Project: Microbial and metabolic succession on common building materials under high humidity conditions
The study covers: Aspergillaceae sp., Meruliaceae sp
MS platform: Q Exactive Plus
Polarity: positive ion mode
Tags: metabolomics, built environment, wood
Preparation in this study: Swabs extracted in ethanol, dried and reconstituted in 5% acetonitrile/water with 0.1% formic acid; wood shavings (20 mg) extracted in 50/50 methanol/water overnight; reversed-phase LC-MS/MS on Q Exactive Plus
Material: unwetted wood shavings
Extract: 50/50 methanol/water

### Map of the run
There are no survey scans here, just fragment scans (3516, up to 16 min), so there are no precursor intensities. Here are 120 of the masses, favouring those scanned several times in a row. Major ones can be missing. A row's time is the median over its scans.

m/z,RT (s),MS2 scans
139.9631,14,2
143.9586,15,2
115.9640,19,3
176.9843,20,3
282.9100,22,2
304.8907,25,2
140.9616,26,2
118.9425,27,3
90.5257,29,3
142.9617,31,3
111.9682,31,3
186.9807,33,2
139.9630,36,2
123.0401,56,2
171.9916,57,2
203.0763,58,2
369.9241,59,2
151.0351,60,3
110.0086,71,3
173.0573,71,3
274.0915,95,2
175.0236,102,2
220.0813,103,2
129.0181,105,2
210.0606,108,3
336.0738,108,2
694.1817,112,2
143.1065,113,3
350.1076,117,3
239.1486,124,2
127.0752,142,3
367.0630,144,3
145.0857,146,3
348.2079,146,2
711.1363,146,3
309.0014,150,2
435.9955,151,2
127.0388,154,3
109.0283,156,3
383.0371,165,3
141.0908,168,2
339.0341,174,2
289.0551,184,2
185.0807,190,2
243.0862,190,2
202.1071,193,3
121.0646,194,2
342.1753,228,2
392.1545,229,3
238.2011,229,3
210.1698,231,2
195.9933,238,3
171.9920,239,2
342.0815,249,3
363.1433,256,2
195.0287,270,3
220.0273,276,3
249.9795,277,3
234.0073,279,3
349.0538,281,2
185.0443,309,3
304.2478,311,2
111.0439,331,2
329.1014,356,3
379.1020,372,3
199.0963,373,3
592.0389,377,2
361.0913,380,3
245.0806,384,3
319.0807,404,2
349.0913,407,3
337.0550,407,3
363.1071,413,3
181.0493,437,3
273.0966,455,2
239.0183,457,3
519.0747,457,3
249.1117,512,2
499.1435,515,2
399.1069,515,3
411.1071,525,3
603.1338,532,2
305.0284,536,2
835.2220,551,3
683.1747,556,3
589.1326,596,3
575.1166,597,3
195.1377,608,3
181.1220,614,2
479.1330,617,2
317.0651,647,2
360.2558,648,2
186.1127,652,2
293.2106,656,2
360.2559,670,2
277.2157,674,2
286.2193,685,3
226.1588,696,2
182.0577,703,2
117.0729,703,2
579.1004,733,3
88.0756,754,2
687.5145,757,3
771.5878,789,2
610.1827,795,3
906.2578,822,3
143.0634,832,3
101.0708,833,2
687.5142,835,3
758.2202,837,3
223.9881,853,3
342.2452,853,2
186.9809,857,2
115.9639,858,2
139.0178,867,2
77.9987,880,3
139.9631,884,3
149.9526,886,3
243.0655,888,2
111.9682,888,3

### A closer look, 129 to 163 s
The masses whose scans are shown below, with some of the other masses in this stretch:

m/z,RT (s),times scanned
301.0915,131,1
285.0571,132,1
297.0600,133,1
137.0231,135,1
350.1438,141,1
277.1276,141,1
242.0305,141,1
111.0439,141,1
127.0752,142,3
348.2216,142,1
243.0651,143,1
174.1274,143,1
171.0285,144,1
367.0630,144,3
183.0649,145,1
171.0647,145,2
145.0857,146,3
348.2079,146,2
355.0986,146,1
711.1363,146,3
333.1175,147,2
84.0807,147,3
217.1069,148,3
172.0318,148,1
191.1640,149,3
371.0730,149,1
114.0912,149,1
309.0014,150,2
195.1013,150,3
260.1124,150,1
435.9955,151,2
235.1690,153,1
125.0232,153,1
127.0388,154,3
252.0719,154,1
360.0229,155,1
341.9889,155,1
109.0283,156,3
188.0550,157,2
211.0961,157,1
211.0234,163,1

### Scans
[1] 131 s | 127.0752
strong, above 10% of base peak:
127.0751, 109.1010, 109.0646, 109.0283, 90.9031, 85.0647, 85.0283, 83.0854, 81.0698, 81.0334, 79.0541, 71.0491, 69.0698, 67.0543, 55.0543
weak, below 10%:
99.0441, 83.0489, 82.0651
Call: Ion formula C7H11O2+; adduct and structure open. Confidence 1.00.
Peaks:
- 55.0543 C4H7+ (C3H4O2 lost)
- 67.0543 C5H7+ (C2H4O2 lost)
- 69.0698 C5H9+ (C2H2O2 lost)
- 71.0491 C4H7O+ (C3H4O lost)
- 79.0541 C6H7+ (CH4O2 lost)
- 81.0334 C5H5O+ (C2H6O lost)
- 81.0698 C6H9+ (CH2O2 lost)
- 83.0489 C5H7O+ (C2H4O lost)
- 83.0854 C6H11+ (CO2 lost)
- 85.0283 C4H5O2+ (C3H6 lost)
- 85.0647 C5H9O+ (C2H2O lost)
- 99.0441 C5H7O2+ (C2H4 lost)
- 109.0646 C7H9O+ (H2O lost)
- 127.0751 C7H11O2+ (precursor)

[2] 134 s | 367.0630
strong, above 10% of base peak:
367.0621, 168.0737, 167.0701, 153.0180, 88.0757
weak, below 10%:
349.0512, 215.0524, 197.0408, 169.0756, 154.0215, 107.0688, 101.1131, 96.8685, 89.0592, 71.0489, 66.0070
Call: [M+Na]+ of C14H16O10; best candidate, uncertain: Theogallin, O=C(OC1CC(O)(C(=O)O)CC(O)C1O)c1cc(O)c(O)c(O)c1. Confidence 0.56. Class: Organooxygen compounds.
Peaks:
- 71.0489 C4H7O+
- 89.0592 C4H9O2+
- 153.0180 C7H5O4+
- 167.0701 C9H11O3+
- 197.0408 C7H10NaO5+
- 215.0524 C7H12NaO6+
- 349.0512 C14H14NaO9+ (H2O lost)
- 367.0621 C14H16NaO10+ (precursor)
Possible structures for C14H16O10 [M+Na]+ (probability):
- Theogallin, O=C(OC1CC(O)(C(=O)O)CC(O)C1O)c1cc(O)c(O)c(O)c1 (56%)
- 4-O-Galloylquinic acid, O=C(OC1C(O)CC(O)(C(=O)O)CC1O)c1cc(O)c(O)c(O)c1 (11%)
- not listed (33%)

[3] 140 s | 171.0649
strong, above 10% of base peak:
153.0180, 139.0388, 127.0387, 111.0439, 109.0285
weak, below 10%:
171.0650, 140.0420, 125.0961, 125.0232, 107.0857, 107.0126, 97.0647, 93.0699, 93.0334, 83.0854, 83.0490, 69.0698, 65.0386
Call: Ion formula C8H11O4+; adduct and structure open. Confidence 1.00.
Peaks:
- 65.0386 C5H5+
- 69.0698 C5H9+
- 83.0490 C5H7O+ (C3H4O3 lost)
- 93.0334 C6H5O+ (C2H6O3 lost)
- 93.0699 C7H9+ (CH2O4 lost)
- 109.0285 C6H5O2+ (C2H6O2 lost)
- 111.0439 C6H7O2+ (C2H4O2 lost)
- 125.0232 C6H5O3+ (C2H6O lost)
- 127.0387 C6H7O3+ (C2H4O lost)
- 139.0388 C7H7O3+ (CH4O lost)
- 171.0650 C8H11O4+ (precursor)

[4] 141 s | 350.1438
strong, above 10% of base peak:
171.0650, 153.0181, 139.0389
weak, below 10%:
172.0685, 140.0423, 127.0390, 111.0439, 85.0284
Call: Ion C14H24NO9+, likely [M+NH4]+ of C14H20O9; structure open. Confidence 0.98.
Peaks:
- 85.0284 C4H5O2+
- 111.0439 C6H7O2+
- 139.0389 C7H7O3+
- 153.0181 C7H5O4+
- 171.0650 C8H11O4+
Possible structures for C14H20O9 [M+NH4]+ (probability):
- Koaburaside, COc1cc(OC2OC(CO)C(O)C(O)C2O)cc(OC)c1O (23%)
- Leonuriside A, COc1cc(O)cc(OC)c1OC1OC(CO)C(O)C(O)C1O (10%)
- COc1ccc(O)c(OC2OC(CO)C(O)C(O)C2O)c1OC (5%)
- not listed (62%)

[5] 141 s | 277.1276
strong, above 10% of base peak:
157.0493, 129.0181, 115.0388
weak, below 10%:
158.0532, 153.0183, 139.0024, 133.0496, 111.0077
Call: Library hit: Triethyl citrate; C12H20O7; [M+H]+; O(CC)C(=O)C(O)(CC(=O)OCC)CC(=O)OCC. Isomers are not excluded.
Peaks:
- 111.0077 C5H3O3+
- 115.0388 C5H7O3+
- 129.0181 C5H5O4+
- 133.0496 C5H9O4+
- 157.0493 C7H9O4+

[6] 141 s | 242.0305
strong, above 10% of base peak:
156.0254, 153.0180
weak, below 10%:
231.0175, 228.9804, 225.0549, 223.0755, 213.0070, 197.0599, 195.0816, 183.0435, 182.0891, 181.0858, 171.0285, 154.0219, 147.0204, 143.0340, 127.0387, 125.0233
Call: Tentative composition C7H10ClN3NaO3+. Confidence 0.73.
Peaks:
- 127.0387 C6H7O3+
- 147.0204 C6H8ClO2+ (CH2N3NaO lost)
- 153.0180 C5H7ClN2Na+ (C2H3NO3 lost)

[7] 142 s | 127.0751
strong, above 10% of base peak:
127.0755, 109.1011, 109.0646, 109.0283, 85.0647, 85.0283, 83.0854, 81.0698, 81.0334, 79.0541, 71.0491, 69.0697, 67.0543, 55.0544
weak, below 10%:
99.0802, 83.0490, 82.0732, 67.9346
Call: Ion C7H11O2+, likely [M+H]+ of C7H10O2; structure open. Confidence 0.76.
Peaks:
- 55.0544 C4H7+ (C3H4O2 lost)
- 67.0543 C5H7+ (C2H4O2 lost)
- 69.0697 C5H9+ (C2H2O2 lost)
- 71.0491 C4H7O+ (C3H4O lost)
- 79.0541 C6H7+ (CH4O2 lost)
- 81.0334 C5H5O+ (C2H6O lost)
- 81.0698 C6H9+ (CH2O2 lost)
- 83.0490 C5H7O+ (C2H4O lost)
- 83.0854 C6H11+ (CO2 lost)
- 85.0283 C4H5O2+ (C3H6 lost)
- 85.0647 C5H9O+ (C2H2O lost)
- 99.0802 C6H11O+ (CO lost)
- 109.0646 C7H9O+ (H2O lost)
- 127.0755 C7H11O2+ (precursor)
Possible structures for C7H10O2 [M+H]+ (probability):
- 2-oxohept-3-enal, CCCC=CC(=O)C=O (8%)
- 5-propylfuran-3-one, CCCC1=CC(=O)CO1 (6%)
- 2-propylbut-2-enedial, CCCC(C=O)=CC=O (4%)
- 4-oxohept-2-enal, CCCC(=O)C=CC=O (4%)
- not listed (78%)

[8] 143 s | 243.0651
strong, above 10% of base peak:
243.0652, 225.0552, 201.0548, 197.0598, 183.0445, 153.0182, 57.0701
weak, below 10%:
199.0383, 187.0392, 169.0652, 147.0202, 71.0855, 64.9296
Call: Ion formula C14H11O4+; adduct and structure open. Confidence 0.99.
Peaks:
- 153.0182 C7H5O4+ (C7H6 lost)
- 169.0652 C12H9O+ (C2H2O3 lost)
- 183.0445 C12H7O2+ (C2H4O2 lost)
- 187.0392 C11H7O3+ (C3H4O lost)
- 197.0598 C13H9O2+ (CH2O2 lost)
- 199.0383 C12H7O3+ (C2H4O lost)
- 201.0548 C12H9O3+ (C2H2O lost)
- 225.0552 C14H9O3+ (H2O lost)
- 243.0652 C14H11O4+ (precursor)

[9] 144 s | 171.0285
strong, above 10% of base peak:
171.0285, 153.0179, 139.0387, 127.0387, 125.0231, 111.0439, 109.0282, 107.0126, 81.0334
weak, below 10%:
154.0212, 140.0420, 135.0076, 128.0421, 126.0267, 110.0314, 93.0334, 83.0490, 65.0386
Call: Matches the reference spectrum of Gallic acid. Formula C7H6O5, ion [M+H]+, structure O=C(O)c1cc(O)c(O)c(O)c1.
Peaks:
- 81.0334 C5H5O+ (C2H2O4 lost)
- 109.0282 C6H5O2+ (CH2O3 lost)
- 125.0231 C6H5O3+ (CH2O2 lost)
- 127.0387 C6H7O3+ (CO2 lost)
- 153.0179 C7H5O4+ (H2O lost)
- 171.0285 C7H7O5+ (precursor)

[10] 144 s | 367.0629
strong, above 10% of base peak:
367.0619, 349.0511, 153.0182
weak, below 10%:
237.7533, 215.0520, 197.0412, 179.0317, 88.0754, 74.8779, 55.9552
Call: Likely Theogallin, O=C(OC1CC(O)(C(=O)O)CC(O)C1O)c1cc(O)c(O)c(O)c1 or a close isomer (C14H16O10, [M+Na]+). Confidence 0.89.
Peaks:
- 153.0182 C7H5O4+
- 179.0317 C7H8NaO4+
- 197.0412 C7H10NaO5+
- 215.0520 C7H12NaO6+
- 349.0511 C14H14NaO9+ (H2O lost)
- 367.0619 C14H16NaO10+ (precursor)
Possible structures for C14H16O10 [M+Na]+ (probability):
- Theogallin, O=C(OC1CC(O)(C(=O)O)CC(O)C1O)c1cc(O)c(O)c(O)c1 (44%)
- 4-O-Galloylquinic acid, O=C(OC1C(O)CC(O)(C(=O)O)CC1O)c1cc(O)c(O)c(O)c1 (23%)
- O=C(OC1(C(=O)O)CC(O)C(O)C(O)C1)c1cc(O)c(O)c(O)c1 (10%)
- not listed (23%)

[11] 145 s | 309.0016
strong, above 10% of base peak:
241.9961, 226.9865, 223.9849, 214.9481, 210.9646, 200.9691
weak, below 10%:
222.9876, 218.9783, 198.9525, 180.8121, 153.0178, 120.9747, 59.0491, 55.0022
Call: Likely inorganic or metal-containing ion. Confidence 0.80.

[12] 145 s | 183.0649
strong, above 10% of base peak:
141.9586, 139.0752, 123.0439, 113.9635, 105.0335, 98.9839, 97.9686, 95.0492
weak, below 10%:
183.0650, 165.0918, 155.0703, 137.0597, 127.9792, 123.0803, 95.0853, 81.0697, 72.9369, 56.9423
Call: Ion C9H11O4+, likely [M+H]+ of C9H10O4; structure open. Much of the strong signal is not assigned to this ion.

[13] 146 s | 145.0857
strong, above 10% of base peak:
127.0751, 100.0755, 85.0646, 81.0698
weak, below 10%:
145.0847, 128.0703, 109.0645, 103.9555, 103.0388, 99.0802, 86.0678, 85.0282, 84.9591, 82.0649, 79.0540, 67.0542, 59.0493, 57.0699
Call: Ion C7H13O3+, likely [M+H]+ of C7H12O3; structure open. Confidence 0.95.
Peaks:
- 59.0493 C3H7O+ (C4H6O2 lost)
- 67.0542 C5H7+ (C2H6O3 lost)
- 79.0540 C6H7+
- 81.0698 C6H9+ (CH2O2 + H2O lost)
- 85.0282 C4H5O2+ (C3H8O lost)
- 85.0646 C5H9O+ (C2H4O2 lost)
- 103.0388 C4H7O3+ (C3H6 lost)
- 109.0645 C7H9O+ (2 H2O lost)
- 127.0751 C7H11O2+ (H2O lost)
- 145.0847 C7H13O3+ (precursor)

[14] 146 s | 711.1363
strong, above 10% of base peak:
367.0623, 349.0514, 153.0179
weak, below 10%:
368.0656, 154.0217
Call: Comes out with scan 10, and the two masses fit one molecule, C14H16O10, as [M+Na]+ there and [2M+Na]+ here. So this ion is probably C28H32NaO20+.
Peaks:
- 153.0179 C7H5O4+
- 349.0514 C14H14NaO9+
- 367.0623 C14H16NaO10+

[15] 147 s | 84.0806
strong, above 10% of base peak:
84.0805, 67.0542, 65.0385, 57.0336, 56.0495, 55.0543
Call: Ion formula C5H10N+; adduct and structure open. Confidence 1.00.
Peaks:
- 55.0543 C4H7+ (CH3N lost)
- 56.0495 C3H6N+ (C2H4 lost)
- 67.0542 C5H7+ (NH3 lost)
- 84.0805 C5H10N+ (precursor)

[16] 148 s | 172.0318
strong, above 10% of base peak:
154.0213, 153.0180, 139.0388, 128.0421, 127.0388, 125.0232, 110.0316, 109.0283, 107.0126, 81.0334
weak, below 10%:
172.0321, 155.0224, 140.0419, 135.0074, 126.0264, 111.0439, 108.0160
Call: C7H6O5, seen as [M+H]+; assigned to Gallic acid, O=C(O)c1cc(O)c(O)c(O)c1. What was isolated is the M+1 isotope of that ion. Confidence 0.93.

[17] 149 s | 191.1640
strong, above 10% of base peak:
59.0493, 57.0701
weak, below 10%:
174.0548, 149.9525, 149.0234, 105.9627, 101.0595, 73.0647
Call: Ion C10H23O3+, likely [M+H]+ of C10H22O3; structure open. Confidence 0.94.
Peaks:
- 57.0701 C4H9+
- 59.0493 C3H7O+
- 73.0647 C4H9O+
- 101.0595 C5H9O2+
Possible structures for C10H22O3 [M+H]+ (probability):
- 1-(1-butoxypropan-2-yloxy)propan-2-ol, CCCCOCC(C)OCC(C)O (17%)
- 3-(3-butoxypropoxy)propan-1-ol, CCCCOCCCOCCCO (in silico) (3%)
- not listed (80%)

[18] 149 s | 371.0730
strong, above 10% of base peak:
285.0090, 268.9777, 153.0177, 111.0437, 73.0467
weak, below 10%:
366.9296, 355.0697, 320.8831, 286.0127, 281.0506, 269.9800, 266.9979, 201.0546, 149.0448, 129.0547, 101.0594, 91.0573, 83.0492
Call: Likely siloxane background ion. Confidence 0.95.

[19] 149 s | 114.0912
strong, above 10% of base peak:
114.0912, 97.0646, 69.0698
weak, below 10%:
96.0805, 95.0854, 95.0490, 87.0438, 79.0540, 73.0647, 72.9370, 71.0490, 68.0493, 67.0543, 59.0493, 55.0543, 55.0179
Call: Ion formula C6H12NO+; adduct and structure open. Confidence 1.00.
Peaks:
- 55.0179 C3H3O+ (C3H9N lost)
- 55.0543 C4H7+ (C2H5NO lost)
- 59.0493 C3H7O+ (C3H5N lost)
- 67.0543 C5H7+ (CH5NO lost)
- 68.0493 C4H6N+ (C2H6O lost)
- 69.0698 C5H9+ (CH3NO lost)
- 73.0647 C4H9O+ (C2H3N lost)
- 79.0540 C6H7+ (H2O + NH3 lost)
- 96.0805 C6H10N+ (H2O lost)
- 97.0646 C6H9O+ (NH3 lost)
- 114.0912 C6H12NO+ (precursor)

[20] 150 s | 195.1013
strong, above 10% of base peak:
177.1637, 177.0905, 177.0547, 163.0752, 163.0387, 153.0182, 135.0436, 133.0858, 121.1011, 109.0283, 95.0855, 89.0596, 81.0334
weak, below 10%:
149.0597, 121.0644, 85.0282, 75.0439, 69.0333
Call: Ion formula C11H15O3+; adduct and structure open. Confidence 1.00.
Peaks:
- 69.0333 C4H5O+
- 75.0439 C3H7O2+
- 81.0334 C5H5O+
- 85.0282 C4H5O2+
- 95.0855 C7H11+
- 109.0283 C6H5O2+ (C5H10O lost)
- 121.0644 C8H9O+ (C3H6O2 lost)
- 121.1011 C9H13+ (C2H2O3 lost)
- 135.0436 C8H7O2+ (C3H8O lost)
- 149.0597 C9H9O2+ (C2H6O lost)
- 163.0752 C10H11O2+ (CH4O lost)
- 177.0905 C11H13O2+ (H2O lost)

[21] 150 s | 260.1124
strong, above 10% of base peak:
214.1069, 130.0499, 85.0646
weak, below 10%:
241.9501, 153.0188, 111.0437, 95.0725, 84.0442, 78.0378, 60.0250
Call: Ion C11H18NO6+, likely [M+H]+ of C11H17NO6; structure open. Confidence 0.92.
Peaks:
- 84.0442 C4H6NO+
- 85.0646 C5H9O+
- 111.0437 C6H7O2+
- 130.0499 C5H8NO3+
- 214.1069 C10H16NO4+ (CH2O2 lost)

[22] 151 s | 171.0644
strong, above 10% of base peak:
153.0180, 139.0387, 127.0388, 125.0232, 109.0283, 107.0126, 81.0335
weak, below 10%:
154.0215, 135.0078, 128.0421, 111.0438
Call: Ion C8H11O4+, likely [M+H]+ of C8H10O4; structure open. Confidence 0.96.
Peaks:
- 81.0335 C5H5O+ (C3H6O3 lost)
- 109.0283 C6H5O2+ (C2H6O2 lost)
- 111.0438 C6H7O2+ (C2H4O2 lost)
- 125.0232 C6H5O3+ (C2H6O lost)
- 127.0388 C6H7O3+ (C2H4O lost)
- 139.0387 C7H7O3+ (CH4O lost)
Possible structures for C8H10O4 [M+H]+ (probability):
- 3-(methoxymethoxy)benzene-1,2-diol, COCOc1cccc(O)c1O (20%)
- not listed (80%)

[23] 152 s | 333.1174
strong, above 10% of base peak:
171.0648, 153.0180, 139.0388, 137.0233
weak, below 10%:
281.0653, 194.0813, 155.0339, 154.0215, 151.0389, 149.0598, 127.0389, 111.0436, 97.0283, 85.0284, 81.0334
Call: Ion C14H21O9+, likely [M+H]+ of C14H20O9; structure open. Confidence 0.95.
Peaks:
- 85.0284 C4H5O2+
- 111.0436 C6H7O2+
- 127.0389 C6H7O3+
- 137.0233 C7H5O3+
- 139.0388 C7H7O3+
- 149.0598 C9H9O2+
- 151.0389 C8H7O3+
- 153.0180 C7H5O4+
- 171.0648 C8H11O4+
- 281.0653 C13H13O7+

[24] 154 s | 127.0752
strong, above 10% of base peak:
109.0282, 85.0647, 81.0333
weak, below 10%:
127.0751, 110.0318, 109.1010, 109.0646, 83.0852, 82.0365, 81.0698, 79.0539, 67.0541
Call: Comes out with scan 13, and together they fit one molecule, C7H12O3, as [M+H]+ there and [M+H-H2O]+ here. So this ion is probably C7H11O2+.

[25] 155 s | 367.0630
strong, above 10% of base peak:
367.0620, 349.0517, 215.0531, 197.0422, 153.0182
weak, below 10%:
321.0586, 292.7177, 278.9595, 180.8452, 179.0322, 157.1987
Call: [M+Na]+ of C14H16O10; best candidate, uncertain: Theogallin, O=C(OC1CC(O)(C(=O)O)CC(O)C1O)c1cc(O)c(O)c(O)c1. Confidence 0.67.
Peaks:
- 153.0182 C7H5O4+
- 179.0322 C7H8NaO4+
- 197.0422 C7H10NaO5+
- 215.0531 C7H12NaO6+
- 321.0586 C13H14NaO8+ (CH2O2 lost)
- 349.0517 C14H14NaO9+ (H2O lost)
- 367.0620 C14H16NaO10+ (precursor)
Possible structures for C14H16O10 [M+Na]+ (probability):
- Theogallin, O=C(OC1CC(O)(C(=O)O)CC(O)C1O)c1cc(O)c(O)c(O)c1 (67%)
- 4-O-Galloylquinic acid, O=C(OC1C(O)CC(O)(C(=O)O)CC1O)c1cc(O)c(O)c(O)c1 (15%)
- not listed (18%)

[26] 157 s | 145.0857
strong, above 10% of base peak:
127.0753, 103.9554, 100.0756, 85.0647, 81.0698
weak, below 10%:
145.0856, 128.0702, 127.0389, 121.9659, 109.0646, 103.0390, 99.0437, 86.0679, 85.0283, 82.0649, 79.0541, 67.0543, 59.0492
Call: Ion C7H13O3+, likely [M+H]+ of C7H12O3; structure open. Confidence 0.95.
Peaks:
- 59.0492 C3H7O+ (C4H6O2 lost)
- 67.0543 C5H7+ (C2H6O3 lost)
- 79.0541 C6H7+
- 81.0698 C6H9+ (CH2O2 + H2O lost)
- 85.0283 C4H5O2+ (C3H8O lost)
- 85.0647 C5H9O+ (C2H4O2 lost)
- 103.0390 C4H7O3+ (C3H6 lost)
- 109.0646 C7H9O+ (2 H2O lost)
- 127.0753 C7H11O2+ (H2O lost)
- 145.0856 C7H13O3+ (precursor)

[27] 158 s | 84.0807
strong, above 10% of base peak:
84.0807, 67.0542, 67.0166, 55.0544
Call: Ion formula C5H10N+; adduct and structure open. Confidence 1.00.
Peaks:
- 55.0544 C4H7+ (CH3N lost)
- 67.0542 C5H7+ (NH3 lost)
- 84.0807 C5H10N+ (precursor)

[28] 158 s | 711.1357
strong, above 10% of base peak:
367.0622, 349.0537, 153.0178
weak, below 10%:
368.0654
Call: This mass peaks at the same time as that of scan 10, and together they fit one molecule, C14H16O10, as [M+Na]+ there and [2M+Na]+ here. So this ion is probably C28H32NaO20+.
Peaks:
- 153.0178 C7H5O4+
- 367.0622 C14H16NaO10+

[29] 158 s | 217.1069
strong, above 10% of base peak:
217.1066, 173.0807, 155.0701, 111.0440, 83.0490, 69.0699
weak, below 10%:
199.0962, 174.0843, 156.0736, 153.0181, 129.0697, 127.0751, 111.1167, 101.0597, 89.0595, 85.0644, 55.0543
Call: Ion formula C10H17O5+; adduct and structure open. Confidence 0.99.
Peaks:
- 55.0543 C4H7+
- 69.0699 C5H9+
- 83.0490 C5H7O+
- 89.0595 C4H9O2+
- 101.0597 C5H9O2+
- 111.0440 C6H7O2+
- 111.1167 C8H15+
- 155.0701 C8H11O3+ (C2H6O2 lost)
- 173.0807 C8H13O4+ (C2H4O lost)
- 199.0962 C10H15O4+ (H2O lost)
- 217.1066 C10H17O5+ (precursor)

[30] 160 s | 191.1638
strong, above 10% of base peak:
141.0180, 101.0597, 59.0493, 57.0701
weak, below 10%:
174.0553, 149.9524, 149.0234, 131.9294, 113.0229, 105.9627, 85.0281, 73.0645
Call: Ion C10H23O3+, likely [M+H]+ of C10H22O3; structure open. Confidence 0.91.
Peaks:
- 57.0701 C4H9+
- 59.0493 C3H7O+
- 73.0645 C4H9O+
- 101.0597 C5H9O2+
Possible structures for C10H22O3 [M+H]+ (probability):
- 1-(1-butoxypropan-2-yloxy)propan-2-ol, CCCCOCC(C)OCC(C)O (17%)
- 3-(3-butoxypropoxy)propan-1-ol, CCCCOCCCOCCCO (in silico) (3%)
- not listed (80%)

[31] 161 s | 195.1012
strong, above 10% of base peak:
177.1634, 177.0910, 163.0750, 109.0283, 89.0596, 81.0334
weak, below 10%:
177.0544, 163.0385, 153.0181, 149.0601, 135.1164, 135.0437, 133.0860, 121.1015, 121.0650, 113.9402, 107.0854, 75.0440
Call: Ion formula C11H15O3+; adduct and structure open. Confidence 1.00.
Peaks:
- 75.0440 C3H7O2+
- 81.0334 C5H5O+
- 107.0854 C8H11+ (C3H4O3 lost)
- 109.0283 C6H5O2+ (C5H10O lost)
- 121.0650 C8H9O+ (C3H6O2 lost)
- 121.1015 C9H13+ (C2H2O3 lost)
- 135.0437 C8H7O2+ (C3H8O lost)
- 163.0750 C10H11O2+ (CH4O lost)
- 177.0910 C11H13O2+ (H2O lost)

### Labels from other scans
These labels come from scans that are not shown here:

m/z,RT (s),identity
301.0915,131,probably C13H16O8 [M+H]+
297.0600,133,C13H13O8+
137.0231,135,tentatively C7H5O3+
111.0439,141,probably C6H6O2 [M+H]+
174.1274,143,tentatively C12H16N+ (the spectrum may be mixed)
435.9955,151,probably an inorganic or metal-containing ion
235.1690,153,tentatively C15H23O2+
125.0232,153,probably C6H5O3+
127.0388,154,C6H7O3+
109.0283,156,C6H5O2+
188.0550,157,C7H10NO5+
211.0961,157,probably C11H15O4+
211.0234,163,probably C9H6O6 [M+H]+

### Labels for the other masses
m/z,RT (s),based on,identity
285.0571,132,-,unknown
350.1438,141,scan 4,probably C14H20O9 [M+NH4]+
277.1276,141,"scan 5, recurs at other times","putatively Triethyl citrate, C12H20O7 [M+H]+, usually a lab contaminant (perhaps background, or a peak's tail)"
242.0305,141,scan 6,tentatively C7H10ClN3NaO3+
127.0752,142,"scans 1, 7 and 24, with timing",probably [M+H-H2O]+ of the molecule that gives 145.0857 (C7H12O3)
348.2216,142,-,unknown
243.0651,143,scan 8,C14H11O4+
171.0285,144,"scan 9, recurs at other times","putatively Gallic acid, C7H6O5 [M+H]+ (perhaps background, or a peak's tail)"
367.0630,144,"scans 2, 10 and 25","likely Theogallin or an isomer, C14H16O10 [M+Na]+"
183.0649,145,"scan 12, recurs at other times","probably C9H10O4 [M+H]+ (the spectrum may be mixed) (perhaps background, or a peak's tail)"
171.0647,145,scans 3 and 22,probably C8H10O4 [M+H]+
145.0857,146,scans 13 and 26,probably C7H12O3 [M+H]+
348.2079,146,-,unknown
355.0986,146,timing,probably [M+Na]+ of the molecule that gives 333.1175 (C14H20O9)
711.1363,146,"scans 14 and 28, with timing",probably [2M+Na]+ of the molecule that gives 367.0630 (likely Theogallin or an isomer)
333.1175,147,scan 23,probably C14H20O9 [M+H]+
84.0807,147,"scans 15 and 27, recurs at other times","C5H10N+ (perhaps background, or a peak's tail)"
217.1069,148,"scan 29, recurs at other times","C10H17O5+ (perhaps background, or a peak's tail)"
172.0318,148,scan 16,perhaps an isotope peak of C7H7O5+
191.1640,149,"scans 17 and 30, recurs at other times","probably C10H22O3 [M+H]+ (perhaps background, or a peak's tail)"
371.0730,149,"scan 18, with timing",probably [M+K]+ of the molecule that gives 333.1175 (C14H20O9)
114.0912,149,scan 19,C6H12NO+
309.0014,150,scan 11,probably an inorganic or metal-containing ion
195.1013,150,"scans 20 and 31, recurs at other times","C11H15O3+ (perhaps background, or a peak's tail)"
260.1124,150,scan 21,probably C11H17NO6 [M+H]+
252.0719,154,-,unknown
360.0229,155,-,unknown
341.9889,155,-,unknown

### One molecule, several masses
- At 144 s, 2 masses probably come from one molecule, likely Theogallin or an isomer (C14H16O10): 367.0630 [M+Na]+ and 711.1363 [2M+Na]+.
- At 146 s, 2 masses probably come from one molecule, C7H12O3: 145.0857 [M+H]+ and 127.0752 [M+H-H2O]+.
- At 147 s, 3 masses probably come from one molecule, C14H20O9: 333.1175 [M+H]+, 355.0986 [M+Na]+ and 371.0730 [M+K]+.